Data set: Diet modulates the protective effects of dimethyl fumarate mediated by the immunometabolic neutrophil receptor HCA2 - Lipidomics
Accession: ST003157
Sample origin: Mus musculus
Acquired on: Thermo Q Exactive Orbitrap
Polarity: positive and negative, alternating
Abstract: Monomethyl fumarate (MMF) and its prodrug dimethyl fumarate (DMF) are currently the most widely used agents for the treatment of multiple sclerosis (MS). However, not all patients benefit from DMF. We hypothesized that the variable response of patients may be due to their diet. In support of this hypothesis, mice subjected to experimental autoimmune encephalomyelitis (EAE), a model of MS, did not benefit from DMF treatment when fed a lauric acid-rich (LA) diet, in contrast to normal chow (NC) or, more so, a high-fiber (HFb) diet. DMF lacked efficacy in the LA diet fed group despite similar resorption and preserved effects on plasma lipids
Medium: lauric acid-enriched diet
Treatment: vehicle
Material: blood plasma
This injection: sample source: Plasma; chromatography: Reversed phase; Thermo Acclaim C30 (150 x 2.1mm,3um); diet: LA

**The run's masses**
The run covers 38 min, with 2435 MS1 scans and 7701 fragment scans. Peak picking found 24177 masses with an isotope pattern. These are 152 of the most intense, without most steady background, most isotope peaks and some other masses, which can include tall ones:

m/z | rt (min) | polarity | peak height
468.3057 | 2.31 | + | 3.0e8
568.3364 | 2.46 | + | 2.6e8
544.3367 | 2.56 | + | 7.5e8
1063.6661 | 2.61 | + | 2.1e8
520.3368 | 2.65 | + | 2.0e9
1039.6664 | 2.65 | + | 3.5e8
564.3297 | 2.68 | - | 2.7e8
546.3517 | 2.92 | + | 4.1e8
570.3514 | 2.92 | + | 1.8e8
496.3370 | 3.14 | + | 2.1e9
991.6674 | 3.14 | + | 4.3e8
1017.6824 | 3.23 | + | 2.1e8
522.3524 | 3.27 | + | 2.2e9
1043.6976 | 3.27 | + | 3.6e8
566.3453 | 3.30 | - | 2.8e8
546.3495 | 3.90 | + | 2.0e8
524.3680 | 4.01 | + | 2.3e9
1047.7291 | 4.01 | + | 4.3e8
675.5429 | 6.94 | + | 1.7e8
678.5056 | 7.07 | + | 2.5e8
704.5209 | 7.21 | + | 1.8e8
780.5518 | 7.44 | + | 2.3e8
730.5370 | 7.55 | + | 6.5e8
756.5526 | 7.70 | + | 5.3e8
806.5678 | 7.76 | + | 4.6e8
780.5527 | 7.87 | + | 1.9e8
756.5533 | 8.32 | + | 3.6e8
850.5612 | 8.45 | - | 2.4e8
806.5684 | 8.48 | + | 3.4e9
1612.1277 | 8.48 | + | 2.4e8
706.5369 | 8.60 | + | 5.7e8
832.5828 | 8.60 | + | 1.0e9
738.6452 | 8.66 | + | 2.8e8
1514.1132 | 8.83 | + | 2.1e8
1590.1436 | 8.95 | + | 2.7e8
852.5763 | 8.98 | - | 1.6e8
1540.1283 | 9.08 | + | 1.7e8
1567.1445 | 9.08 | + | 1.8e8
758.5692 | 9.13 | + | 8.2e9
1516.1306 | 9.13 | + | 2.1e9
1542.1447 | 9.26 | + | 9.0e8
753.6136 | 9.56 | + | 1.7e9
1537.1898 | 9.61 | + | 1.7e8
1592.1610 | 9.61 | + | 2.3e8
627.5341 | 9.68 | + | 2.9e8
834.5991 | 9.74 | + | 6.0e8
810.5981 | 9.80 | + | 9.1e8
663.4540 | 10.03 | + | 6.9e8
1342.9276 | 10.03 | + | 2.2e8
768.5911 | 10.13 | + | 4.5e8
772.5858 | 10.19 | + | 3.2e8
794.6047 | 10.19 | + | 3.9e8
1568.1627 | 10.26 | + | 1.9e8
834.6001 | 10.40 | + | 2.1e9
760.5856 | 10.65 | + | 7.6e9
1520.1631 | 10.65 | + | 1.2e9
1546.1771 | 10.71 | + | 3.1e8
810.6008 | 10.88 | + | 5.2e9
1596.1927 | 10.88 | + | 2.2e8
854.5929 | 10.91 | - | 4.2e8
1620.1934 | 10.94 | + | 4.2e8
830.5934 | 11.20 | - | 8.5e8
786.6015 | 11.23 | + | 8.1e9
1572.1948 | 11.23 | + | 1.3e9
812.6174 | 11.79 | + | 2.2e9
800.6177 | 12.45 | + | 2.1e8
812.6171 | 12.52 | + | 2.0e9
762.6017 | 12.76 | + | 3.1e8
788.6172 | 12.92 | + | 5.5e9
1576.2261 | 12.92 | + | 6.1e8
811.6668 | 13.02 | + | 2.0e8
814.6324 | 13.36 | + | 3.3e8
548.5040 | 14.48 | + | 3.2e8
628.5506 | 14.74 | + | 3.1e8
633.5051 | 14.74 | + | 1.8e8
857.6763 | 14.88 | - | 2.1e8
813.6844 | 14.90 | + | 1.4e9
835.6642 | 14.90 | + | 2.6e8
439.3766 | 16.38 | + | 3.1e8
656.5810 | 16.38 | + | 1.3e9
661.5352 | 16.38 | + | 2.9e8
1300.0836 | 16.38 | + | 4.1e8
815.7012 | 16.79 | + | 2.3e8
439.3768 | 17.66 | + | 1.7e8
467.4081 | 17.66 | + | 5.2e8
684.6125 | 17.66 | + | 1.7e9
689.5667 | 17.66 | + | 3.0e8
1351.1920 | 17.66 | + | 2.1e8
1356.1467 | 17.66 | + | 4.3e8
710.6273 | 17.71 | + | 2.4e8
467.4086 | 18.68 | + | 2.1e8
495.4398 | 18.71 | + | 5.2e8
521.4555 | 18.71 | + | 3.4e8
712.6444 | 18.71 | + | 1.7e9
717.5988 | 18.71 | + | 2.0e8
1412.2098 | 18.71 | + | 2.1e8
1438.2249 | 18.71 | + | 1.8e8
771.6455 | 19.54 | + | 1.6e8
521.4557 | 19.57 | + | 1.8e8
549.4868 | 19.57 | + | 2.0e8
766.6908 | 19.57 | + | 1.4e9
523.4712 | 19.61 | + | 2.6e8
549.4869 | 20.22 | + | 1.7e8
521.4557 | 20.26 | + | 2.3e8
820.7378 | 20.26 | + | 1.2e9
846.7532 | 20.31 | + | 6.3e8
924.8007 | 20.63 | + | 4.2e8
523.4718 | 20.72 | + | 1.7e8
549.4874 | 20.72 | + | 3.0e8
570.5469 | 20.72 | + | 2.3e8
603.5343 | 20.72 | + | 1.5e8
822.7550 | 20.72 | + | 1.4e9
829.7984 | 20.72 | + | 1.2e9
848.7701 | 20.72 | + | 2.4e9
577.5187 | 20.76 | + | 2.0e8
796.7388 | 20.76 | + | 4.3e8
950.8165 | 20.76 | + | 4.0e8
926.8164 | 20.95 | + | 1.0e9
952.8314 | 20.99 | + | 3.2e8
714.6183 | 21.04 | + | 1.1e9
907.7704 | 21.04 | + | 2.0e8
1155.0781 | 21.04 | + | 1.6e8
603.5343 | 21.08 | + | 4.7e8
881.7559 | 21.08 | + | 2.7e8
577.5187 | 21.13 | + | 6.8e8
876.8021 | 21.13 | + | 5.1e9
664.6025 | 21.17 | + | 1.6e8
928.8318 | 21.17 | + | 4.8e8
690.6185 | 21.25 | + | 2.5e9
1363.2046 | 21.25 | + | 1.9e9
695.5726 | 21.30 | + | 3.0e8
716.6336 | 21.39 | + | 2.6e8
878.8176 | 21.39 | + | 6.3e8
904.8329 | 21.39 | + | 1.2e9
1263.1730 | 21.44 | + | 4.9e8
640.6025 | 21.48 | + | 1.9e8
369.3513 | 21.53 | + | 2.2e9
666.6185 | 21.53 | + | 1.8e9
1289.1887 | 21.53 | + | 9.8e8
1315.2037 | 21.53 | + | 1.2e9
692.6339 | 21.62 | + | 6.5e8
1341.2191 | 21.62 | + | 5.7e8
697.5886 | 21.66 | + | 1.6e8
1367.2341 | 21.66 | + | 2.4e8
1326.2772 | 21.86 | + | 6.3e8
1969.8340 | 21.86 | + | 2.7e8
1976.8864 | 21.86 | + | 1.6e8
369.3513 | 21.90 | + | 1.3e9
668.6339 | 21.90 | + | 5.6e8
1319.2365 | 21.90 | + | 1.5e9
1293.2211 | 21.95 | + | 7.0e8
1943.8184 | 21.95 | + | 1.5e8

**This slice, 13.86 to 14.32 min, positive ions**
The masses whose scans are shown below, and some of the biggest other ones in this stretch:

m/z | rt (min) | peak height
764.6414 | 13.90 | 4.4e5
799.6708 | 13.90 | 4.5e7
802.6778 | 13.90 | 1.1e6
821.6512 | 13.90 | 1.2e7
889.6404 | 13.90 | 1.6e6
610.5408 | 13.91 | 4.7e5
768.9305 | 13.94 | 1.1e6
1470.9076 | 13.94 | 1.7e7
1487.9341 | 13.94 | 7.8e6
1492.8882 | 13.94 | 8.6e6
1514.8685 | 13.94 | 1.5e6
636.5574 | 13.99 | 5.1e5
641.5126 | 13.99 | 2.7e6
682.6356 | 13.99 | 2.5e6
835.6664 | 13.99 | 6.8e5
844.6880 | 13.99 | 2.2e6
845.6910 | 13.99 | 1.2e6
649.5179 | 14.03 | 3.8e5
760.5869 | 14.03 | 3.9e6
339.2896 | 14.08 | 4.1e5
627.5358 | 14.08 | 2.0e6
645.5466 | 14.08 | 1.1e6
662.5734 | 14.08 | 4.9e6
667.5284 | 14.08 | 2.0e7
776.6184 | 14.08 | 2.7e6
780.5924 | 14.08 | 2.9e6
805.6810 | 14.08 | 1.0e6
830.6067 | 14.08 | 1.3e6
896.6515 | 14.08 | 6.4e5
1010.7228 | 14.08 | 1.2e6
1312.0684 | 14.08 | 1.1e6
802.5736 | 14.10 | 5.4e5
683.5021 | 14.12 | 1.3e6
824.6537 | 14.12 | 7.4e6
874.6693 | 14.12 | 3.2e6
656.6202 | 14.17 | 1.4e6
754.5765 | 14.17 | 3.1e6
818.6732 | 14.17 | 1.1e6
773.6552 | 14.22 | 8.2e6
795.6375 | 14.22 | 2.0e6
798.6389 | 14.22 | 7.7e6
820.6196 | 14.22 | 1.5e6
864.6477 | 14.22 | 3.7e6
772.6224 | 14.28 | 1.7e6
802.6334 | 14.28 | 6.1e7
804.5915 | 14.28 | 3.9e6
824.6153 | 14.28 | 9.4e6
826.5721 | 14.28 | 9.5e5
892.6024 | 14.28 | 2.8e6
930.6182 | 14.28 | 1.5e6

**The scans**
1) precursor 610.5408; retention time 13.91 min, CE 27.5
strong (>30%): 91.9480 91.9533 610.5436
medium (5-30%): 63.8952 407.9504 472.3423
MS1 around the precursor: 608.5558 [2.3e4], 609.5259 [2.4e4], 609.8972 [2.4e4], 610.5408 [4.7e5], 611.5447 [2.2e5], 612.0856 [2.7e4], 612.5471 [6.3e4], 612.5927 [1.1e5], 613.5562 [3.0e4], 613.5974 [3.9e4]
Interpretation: Reads as inorganic or metal-containing ion.

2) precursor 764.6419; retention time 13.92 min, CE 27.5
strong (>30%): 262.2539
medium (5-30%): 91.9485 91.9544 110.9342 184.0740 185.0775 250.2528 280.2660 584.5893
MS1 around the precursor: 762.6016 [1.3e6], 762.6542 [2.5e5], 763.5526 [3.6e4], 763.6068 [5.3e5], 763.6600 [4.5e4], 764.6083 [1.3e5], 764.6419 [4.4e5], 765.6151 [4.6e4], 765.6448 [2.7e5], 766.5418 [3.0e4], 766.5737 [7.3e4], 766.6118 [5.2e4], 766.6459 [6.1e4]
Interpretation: Likely the lipid HexCer 40:2;O2 (C46H87NO8, [M+H-H2O]+).
Assigned peaks:
- 250.2528 = C17H32N+
- 262.2539 = C18H32N+
- 280.2660 = C18H34NO+

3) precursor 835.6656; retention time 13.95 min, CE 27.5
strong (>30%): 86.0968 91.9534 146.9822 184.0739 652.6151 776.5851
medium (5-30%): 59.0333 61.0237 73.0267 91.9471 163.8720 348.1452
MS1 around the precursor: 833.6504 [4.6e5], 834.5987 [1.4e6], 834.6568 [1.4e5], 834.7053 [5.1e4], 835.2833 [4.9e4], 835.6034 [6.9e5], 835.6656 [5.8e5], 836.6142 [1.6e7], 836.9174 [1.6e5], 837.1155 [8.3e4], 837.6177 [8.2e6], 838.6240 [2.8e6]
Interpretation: Ion C47H93N2NaO6P+, likely [M+Na]+ of C47H93N2O6P; structure open. Likely class: Sphingolipids. The spectrum may be mixed.
Assigned peaks:
- 86.0968 = C5H12N+
- 146.9822 = C2H5NaO4P+

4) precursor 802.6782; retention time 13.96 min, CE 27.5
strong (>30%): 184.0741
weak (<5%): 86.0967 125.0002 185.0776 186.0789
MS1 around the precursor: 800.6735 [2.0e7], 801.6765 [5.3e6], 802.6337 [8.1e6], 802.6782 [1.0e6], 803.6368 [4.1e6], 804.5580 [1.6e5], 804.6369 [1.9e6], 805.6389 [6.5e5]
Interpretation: Tentatively the lipid SM 40:2;O2 (C45H89N2O6P, [M+NH4]+). Another ion of the same compound would help confirm this. The spectrum may be mixed.
Assigned peaks:
- 86.0967 = C5H12N+

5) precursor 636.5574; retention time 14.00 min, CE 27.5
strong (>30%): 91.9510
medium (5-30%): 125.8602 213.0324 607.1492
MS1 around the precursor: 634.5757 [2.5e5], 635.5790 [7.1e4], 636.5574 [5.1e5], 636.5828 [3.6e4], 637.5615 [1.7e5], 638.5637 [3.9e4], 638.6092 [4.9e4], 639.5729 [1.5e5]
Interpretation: Reads as inorganic or metal-containing ion.

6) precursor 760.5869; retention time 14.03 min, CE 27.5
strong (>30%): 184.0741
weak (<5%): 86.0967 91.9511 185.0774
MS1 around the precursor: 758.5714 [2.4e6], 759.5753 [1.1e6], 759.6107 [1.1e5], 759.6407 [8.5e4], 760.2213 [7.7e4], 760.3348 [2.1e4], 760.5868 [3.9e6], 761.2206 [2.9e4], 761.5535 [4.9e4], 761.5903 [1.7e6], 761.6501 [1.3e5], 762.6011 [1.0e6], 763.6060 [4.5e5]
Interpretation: Ion C42H83NO8P+, likely [M+H]+ of C42H82NO8P; structure open.
Assigned peaks:
- 184.0741 = C5H15NO4P+

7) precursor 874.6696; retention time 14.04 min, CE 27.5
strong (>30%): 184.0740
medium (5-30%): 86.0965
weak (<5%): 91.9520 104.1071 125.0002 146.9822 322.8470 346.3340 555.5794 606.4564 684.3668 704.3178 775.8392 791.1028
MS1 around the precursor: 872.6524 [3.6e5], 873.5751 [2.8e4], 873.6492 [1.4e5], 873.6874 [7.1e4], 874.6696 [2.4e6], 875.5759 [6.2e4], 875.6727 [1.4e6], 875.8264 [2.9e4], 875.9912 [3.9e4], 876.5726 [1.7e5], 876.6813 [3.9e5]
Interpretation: Lipid: PC O-44:7 (C52H92NO7P, [M+H]+).
Assigned peaks:
- 86.0965 = C5H12N+
- 184.0740 = C5H15NO4P+

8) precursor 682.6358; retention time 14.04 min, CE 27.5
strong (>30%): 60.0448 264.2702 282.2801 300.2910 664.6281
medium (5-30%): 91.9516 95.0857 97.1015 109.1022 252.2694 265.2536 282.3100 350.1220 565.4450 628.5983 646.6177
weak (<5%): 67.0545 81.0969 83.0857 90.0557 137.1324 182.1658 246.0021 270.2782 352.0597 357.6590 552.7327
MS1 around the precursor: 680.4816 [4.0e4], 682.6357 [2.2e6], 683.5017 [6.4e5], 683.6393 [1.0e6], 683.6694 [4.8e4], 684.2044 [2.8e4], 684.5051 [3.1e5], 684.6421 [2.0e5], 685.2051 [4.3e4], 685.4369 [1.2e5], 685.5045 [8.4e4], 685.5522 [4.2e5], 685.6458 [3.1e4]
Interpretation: Ion C42H84NO5+, likely [M+H]+ of C42H83NO5; structure open. Likely class: Sphingolipids.
Assigned peaks:
- 60.0448 = C2H6NO+
- 67.0545 = C5H7+
- 90.0557 = C3H8NO2+
- 95.0857 = C7H11+
- 97.1015 = C7H13+
- 109.1022 = C8H13+
- 137.1324 = C10H17+
- 252.2694 = C17H34N+
- 264.2702 = C18H34N+
- 265.2536 = C18H33O+
- 270.2782 = C17H36NO+
- 282.2801 = C18H36NO+
- 300.2910 = C18H38NO2+
- 646.6177 = C42H80NO3+
- 664.6281 = C42H82NO4+

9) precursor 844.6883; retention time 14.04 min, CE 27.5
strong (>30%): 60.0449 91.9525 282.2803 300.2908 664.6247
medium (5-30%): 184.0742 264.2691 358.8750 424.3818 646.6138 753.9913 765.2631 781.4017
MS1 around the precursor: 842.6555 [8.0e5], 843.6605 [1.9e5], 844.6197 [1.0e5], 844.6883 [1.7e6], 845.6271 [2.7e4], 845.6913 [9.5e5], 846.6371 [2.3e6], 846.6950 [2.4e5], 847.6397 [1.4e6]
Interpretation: Composition C48H94NO10+; not identified further. Likely class: Sphingolipids.
Assigned peaks:
- 60.0449 = C2H6NO+
- 264.2691 = C18H34N+
- 282.2803 = C18H36NO+
- 300.2908 = C18H38NO2+
- 424.3818 = C26H50NO3+
- 646.6138 = C42H80NO3+
- 664.6247 = C42H82NO4+

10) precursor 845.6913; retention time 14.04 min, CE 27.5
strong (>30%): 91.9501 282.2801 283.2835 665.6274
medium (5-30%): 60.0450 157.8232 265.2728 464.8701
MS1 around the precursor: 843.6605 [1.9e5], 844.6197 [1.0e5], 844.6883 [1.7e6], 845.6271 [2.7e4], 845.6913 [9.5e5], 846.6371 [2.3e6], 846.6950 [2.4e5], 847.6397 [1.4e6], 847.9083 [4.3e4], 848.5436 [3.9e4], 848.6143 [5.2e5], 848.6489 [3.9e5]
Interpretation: Ion formula probably C48H94NO10+. What was isolated is the M+1 isotope of that ion.

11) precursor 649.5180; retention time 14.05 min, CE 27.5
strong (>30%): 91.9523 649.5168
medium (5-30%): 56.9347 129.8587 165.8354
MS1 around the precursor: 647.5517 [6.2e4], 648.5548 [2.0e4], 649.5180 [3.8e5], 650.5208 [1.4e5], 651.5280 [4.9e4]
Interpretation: Composition C41H70NaO4+; not identified further. Another ion of the same compound would help confirm this. Much of the strong signal is not assigned to this ion.

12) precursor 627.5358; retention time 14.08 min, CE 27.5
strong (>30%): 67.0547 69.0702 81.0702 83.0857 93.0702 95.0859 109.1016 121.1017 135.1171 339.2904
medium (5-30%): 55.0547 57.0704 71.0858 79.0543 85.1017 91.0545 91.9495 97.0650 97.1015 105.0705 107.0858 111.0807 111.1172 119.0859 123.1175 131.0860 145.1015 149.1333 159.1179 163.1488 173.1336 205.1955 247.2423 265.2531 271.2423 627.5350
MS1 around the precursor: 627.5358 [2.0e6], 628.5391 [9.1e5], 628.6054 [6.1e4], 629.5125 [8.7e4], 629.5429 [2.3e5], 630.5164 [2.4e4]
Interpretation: Ion C41H71O4+, likely [M+H-H2O]+ of C41H72O5; structure open. Likely class: Glycerolipids.
Assigned peaks:
- 55.0547 = C4H7+
- 57.0704 = C4H9+
- 67.0547 = C5H7+
- 69.0702 = C5H9+
- 71.0858 = C5H11+
- 79.0543 = C6H7+
- 81.0702 = C6H9+
- 83.0857 = C6H11+
- 85.1017 = C6H13+
- 91.0545 = C7H7+
- 93.0702 = C7H9+
- 95.0859 = C7H11+
- 97.0650 = C6H9O+
- 97.1015 = C7H13+
- 105.0705 = C8H9+
- 107.0858 = C8H11+
- 109.1016 = C8H13+
- 111.0807 = C7H11O+
- 111.1172 = C8H15+
- 119.0859 = C9H11+
- 121.1017 = C9H13+
- 123.1175 = C9H15+
- 131.0860 = C10H11+
- 135.1171 = C10H15+
- 145.1015 = C11H13+
- 149.1333 = C11H17+
- 159.1179 = C12H15+
- 163.1488 = C12H19+
- 173.1336 = C13H17+
- 205.1955 = C15H25+
- 247.2423 = C18H31+
- 265.2531 = C18H33O+
- 271.2423 = C20H31+
- 339.2904 = C21H39O3+
- 627.5350 = precursor

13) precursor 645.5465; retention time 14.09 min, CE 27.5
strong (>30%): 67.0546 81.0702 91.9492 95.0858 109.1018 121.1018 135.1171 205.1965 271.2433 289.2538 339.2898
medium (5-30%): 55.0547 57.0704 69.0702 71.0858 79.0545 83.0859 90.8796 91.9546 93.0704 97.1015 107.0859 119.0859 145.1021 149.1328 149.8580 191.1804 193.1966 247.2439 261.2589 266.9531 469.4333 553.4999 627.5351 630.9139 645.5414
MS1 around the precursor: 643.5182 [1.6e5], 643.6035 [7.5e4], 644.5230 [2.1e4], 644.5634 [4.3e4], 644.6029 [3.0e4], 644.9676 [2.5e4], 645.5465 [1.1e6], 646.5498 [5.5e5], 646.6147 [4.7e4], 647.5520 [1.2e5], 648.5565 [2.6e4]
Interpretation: Ion C41H73O5+, likely [M+H]+ of C41H72O5; structure open. Likely class: Glycerolipids.
Assigned peaks:
- 55.0547 = C4H7+
- 57.0704 = C4H9+
- 67.0546 = C5H7+
- 69.0702 = C5H9+
- 71.0858 = C5H11+
- 79.0545 = C6H7+
- 81.0702 = C6H9+
- 83.0859 = C6H11+
- 93.0704 = C7H9+
- 95.0858 = C7H11+
- 97.1015 = C7H13+
- 107.0859 = C8H11+
- 109.1018 = C8H13+
- 119.0859 = C9H11+
- 121.1018 = C9H13+
- 135.1171 = C10H15+
- 145.1021 = C11H13+
- 149.1328 = C11H17+
- 191.1804 = C14H23+
- 193.1966 = C14H25+
- 205.1965 = C15H25+
- 247.2439 = C18H31+
- 261.2589 = C19H33+
- 271.2433 = C20H31+
- 289.2538 = C20H33O+
- 339.2898 = C21H39O3+
- 553.4999 = C38H65O2+
- 627.5351 = C41H71O4+
- 645.5414 = precursor

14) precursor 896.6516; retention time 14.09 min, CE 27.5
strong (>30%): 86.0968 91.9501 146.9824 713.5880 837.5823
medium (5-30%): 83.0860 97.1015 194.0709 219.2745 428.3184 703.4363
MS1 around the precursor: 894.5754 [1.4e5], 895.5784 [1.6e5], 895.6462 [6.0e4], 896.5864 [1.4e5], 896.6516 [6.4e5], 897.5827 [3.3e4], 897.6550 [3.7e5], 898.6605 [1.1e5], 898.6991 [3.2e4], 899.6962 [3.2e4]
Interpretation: Appears at about the same time as scan 7, and the two masses fit one molecule, C52H92NO7P, as [M+H]+ there and [M+Na]+ here. The ion is then C52H92NNaO7P+.
Assigned peaks:
- 83.0860 = C6H11+
- 86.0968 = C5H12N+
- 97.1015 = C7H13+
- 146.9824 = C2H5NaO4P+
- 837.5823 = C49H83NaO7P+

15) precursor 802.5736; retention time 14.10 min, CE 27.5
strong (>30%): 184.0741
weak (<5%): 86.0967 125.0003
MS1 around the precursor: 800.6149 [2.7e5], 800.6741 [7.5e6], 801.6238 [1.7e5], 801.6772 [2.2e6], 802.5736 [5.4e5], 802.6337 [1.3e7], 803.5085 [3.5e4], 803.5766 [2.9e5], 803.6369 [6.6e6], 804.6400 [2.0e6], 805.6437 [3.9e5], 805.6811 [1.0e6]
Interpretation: Composition C45H82NNaO7P+; not identified further. Likely class: Glycerophospholipids. Another ion of the same compound would help confirm this.

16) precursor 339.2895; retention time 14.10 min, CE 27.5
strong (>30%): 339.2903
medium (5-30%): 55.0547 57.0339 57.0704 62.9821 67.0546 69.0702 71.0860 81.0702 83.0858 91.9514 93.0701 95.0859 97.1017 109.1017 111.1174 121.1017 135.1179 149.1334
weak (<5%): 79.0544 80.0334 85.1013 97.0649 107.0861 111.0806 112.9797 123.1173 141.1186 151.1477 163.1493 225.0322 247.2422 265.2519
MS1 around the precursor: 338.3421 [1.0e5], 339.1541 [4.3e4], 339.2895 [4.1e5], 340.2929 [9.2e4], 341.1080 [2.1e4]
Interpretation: Appears at about the same time as scan 13, whose fragments include this mass, so it may be a piece formed before the scan. Without that clue: Composition C21H39O3+; not identified further. Likely class: Glycerolipids. May be an in-source fragment.
Assigned peaks:
- 55.0547 = C4H7+
- 57.0339 = C3H5O+
- 57.0704 = C4H9+
- 67.0546 = C5H7+
- 69.0702 = C5H9+
- 71.0860 = C5H11+
- 79.0544 = C6H7+
- 81.0702 = C6H9+
- 83.0858 = C6H11+
- 85.1013 = C6H13+
- 93.0701 = C7H9+
- 95.0859 = C7H11+
- 97.0649 = C6H9O+
- 97.1017 = C7H13+
- 107.0861 = C8H11+
- 109.1017 = C8H13+
- 111.0806 = C7H11O+
- 111.1174 = C8H15+
- 121.1017 = C9H13+
- 123.1173 = C9H15+
- 135.1179 = C10H15+
- 149.1334 = C11H17+
- 151.1477 = C11H19+
- 163.1493 = C12H19+
- 247.2422 = C18H31+
- 265.2519 = C18H33O+
- 339.2903 = precursor

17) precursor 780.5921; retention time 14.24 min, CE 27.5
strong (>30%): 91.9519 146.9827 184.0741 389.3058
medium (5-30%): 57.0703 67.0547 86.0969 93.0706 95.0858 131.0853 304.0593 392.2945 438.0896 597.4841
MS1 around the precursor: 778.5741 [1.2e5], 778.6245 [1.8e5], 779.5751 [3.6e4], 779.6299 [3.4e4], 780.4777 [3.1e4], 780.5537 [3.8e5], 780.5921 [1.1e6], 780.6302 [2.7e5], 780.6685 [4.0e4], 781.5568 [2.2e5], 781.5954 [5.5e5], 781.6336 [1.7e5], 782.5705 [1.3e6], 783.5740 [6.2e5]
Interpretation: Ion C45H83NO7P+, likely [M+H]+ of C45H82NO7P; structure open.
Assigned peaks:
- 57.0703 = C4H9+
- 67.0547 = C5H7+
- 86.0969 = C5H12N+
- 93.0706 = C7H9+
- 95.0858 = C7H11+
- 131.0853 = C10H11+
- 184.0741 = C5H15NO4P+
- 389.3058 = C25H41O3+

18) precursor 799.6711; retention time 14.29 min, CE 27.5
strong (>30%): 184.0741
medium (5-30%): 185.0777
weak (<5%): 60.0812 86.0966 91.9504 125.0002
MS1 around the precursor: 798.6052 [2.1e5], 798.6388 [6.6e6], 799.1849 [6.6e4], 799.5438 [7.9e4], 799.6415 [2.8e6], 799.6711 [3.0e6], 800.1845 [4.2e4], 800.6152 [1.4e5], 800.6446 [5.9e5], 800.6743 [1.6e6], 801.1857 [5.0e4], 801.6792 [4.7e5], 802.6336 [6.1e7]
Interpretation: Lipid: SM 41:2;O2 (C46H91N2O6P, [M+H]+).
Assigned peaks:
- 184.0741 = C5H15NO4P+

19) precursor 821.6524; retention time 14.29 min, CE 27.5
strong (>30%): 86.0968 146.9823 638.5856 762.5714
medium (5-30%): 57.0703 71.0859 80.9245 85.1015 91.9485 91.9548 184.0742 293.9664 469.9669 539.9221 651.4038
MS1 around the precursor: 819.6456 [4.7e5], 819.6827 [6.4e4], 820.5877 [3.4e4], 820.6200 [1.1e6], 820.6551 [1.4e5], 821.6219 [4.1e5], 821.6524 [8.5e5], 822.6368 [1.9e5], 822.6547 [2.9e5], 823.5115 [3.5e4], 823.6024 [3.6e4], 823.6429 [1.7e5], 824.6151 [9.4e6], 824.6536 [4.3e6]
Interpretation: Appears at about the same time as scan 18, and the two masses fit one molecule, C46H91N2O6P, as [M+H]+ there and [M+Na]+ here. Lipid SM 41:2;O2 (C46H91N2O6P, [M+Na]+); chains and positions are not fixed.
Assigned peaks:
- 57.0703 = C4H9+
- 71.0859 = C5H11+
- 85.1015 = C6H13+
- 86.0968 = C5H12N+
- 146.9823 = C2H5NaO4P+

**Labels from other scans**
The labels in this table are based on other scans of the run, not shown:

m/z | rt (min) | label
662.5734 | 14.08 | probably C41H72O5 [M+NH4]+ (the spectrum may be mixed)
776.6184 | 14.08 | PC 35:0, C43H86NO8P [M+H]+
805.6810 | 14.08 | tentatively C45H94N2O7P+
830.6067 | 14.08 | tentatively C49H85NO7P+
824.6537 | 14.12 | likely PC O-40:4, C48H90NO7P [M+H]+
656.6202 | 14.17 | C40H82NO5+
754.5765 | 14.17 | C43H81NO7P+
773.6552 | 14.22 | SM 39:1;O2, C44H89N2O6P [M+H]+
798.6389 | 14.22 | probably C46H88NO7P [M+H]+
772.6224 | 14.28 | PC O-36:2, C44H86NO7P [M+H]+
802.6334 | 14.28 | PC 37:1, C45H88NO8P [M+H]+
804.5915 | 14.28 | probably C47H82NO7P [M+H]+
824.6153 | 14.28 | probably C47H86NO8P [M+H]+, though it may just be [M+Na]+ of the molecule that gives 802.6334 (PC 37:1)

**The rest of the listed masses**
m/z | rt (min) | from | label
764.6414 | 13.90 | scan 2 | likely HexCer 40:2;O2, C46H87NO8 [M+H-H2O]+
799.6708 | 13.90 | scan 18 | SM 41:2;O2, C46H91N2O6P [M+H]+
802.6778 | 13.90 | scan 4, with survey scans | probably an isotope peak of 799.6708, and not the ion that its scan alone suggests
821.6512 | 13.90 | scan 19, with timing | probably [M+Na]+ of the molecule that gives 799.6708 (SM 41:2;O2)
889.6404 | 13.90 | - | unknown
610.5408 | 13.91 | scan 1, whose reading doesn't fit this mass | unknown
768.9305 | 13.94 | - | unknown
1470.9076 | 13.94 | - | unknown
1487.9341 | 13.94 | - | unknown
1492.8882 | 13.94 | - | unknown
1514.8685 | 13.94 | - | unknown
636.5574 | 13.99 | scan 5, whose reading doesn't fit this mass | unknown
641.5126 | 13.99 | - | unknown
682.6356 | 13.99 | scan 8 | probably C42H83NO5 [M+H]+
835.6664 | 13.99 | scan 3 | probably C47H93N2O6P [M+Na]+ (the spectrum may be mixed)
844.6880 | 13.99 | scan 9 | C48H94NO10+
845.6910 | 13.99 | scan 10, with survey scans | probably an isotope peak of 844.6880
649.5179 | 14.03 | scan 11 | probably C41H70NaO4+ (the spectrum may be mixed)
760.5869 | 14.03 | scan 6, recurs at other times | probably C42H82NO8P [M+H]+ (perhaps background, or a peak's tail)
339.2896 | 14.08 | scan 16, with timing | C21H39O3+, probably an in-source fragment of the molecule that gives 645.5466 (C41H72O5)
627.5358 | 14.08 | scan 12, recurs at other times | probably C41H72O5 [M+H-H2O]+ (perhaps background, or a peak's tail)
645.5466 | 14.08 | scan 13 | probably C41H72O5 [M+H]+
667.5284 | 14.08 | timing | probably [M+Na]+ of the molecule that gives 645.5466 (C41H72O5)
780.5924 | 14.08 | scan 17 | probably C45H82NO7P [M+H]+
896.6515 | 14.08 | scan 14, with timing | probably [M+Na]+ of the molecule that gives 874.6693 (PC O-44:7)
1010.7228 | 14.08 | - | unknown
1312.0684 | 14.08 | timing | probably [2M+Na]+ of the molecule that gives 645.5466 (C41H72O5)
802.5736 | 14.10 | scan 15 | probably C45H82NNaO7P+
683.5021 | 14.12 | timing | probably [M+K]+ of the molecule that gives 645.5466 (C41H72O5)
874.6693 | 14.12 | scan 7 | PC O-44:7, C52H92NO7P [M+H]+
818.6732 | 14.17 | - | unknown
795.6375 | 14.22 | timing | probably [M+Na]+ of the molecule that gives 773.6552 (SM 39:1;O2)
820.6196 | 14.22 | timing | probably [M+Na]+ of the molecule that gives 798.6389 (C46H88NO7P)
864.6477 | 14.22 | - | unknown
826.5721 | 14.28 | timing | probably [M+Na]+ of the molecule that gives 804.5915 (C47H82NO7P)
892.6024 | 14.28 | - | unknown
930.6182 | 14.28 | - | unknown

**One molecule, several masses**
- At 13.90 min, 2 masses probably come from one molecule, SM 41:2;O2 (C46H91N2O6P): 799.6708 [M+H]+ and 821.6512 [M+Na]+.
- At 14.08 min, 5 masses probably come from one molecule, C41H72O5: 645.5466 [M+H]+, 667.5284 [M+Na]+, 683.5021 [M+K]+, 1312.0684 [2M+Na]+ and 339.2896 fragment.
- At 14.12 min, 2 masses probably come from one molecule, PC O-44:7 (C52H92NO7P): 874.6693 [M+H]+ and 896.6515 [M+Na]+.
- At 14.22 min, 2 masses probably come from one molecule, SM 39:1;O2 (C44H89N2O6P): 773.6552 [M+H]+ and 795.6375 [M+Na]+.
- At 14.22 min, 2 masses probably come from one molecule, C46H88NO7P: 798.6389 [M+H]+ and 820.6196 [M+Na]+.
- At 14.28 min, 2 masses probably come from one molecule, C47H82NO7P: 804.5915 [M+H]+ and 826.5721 [M+Na]+.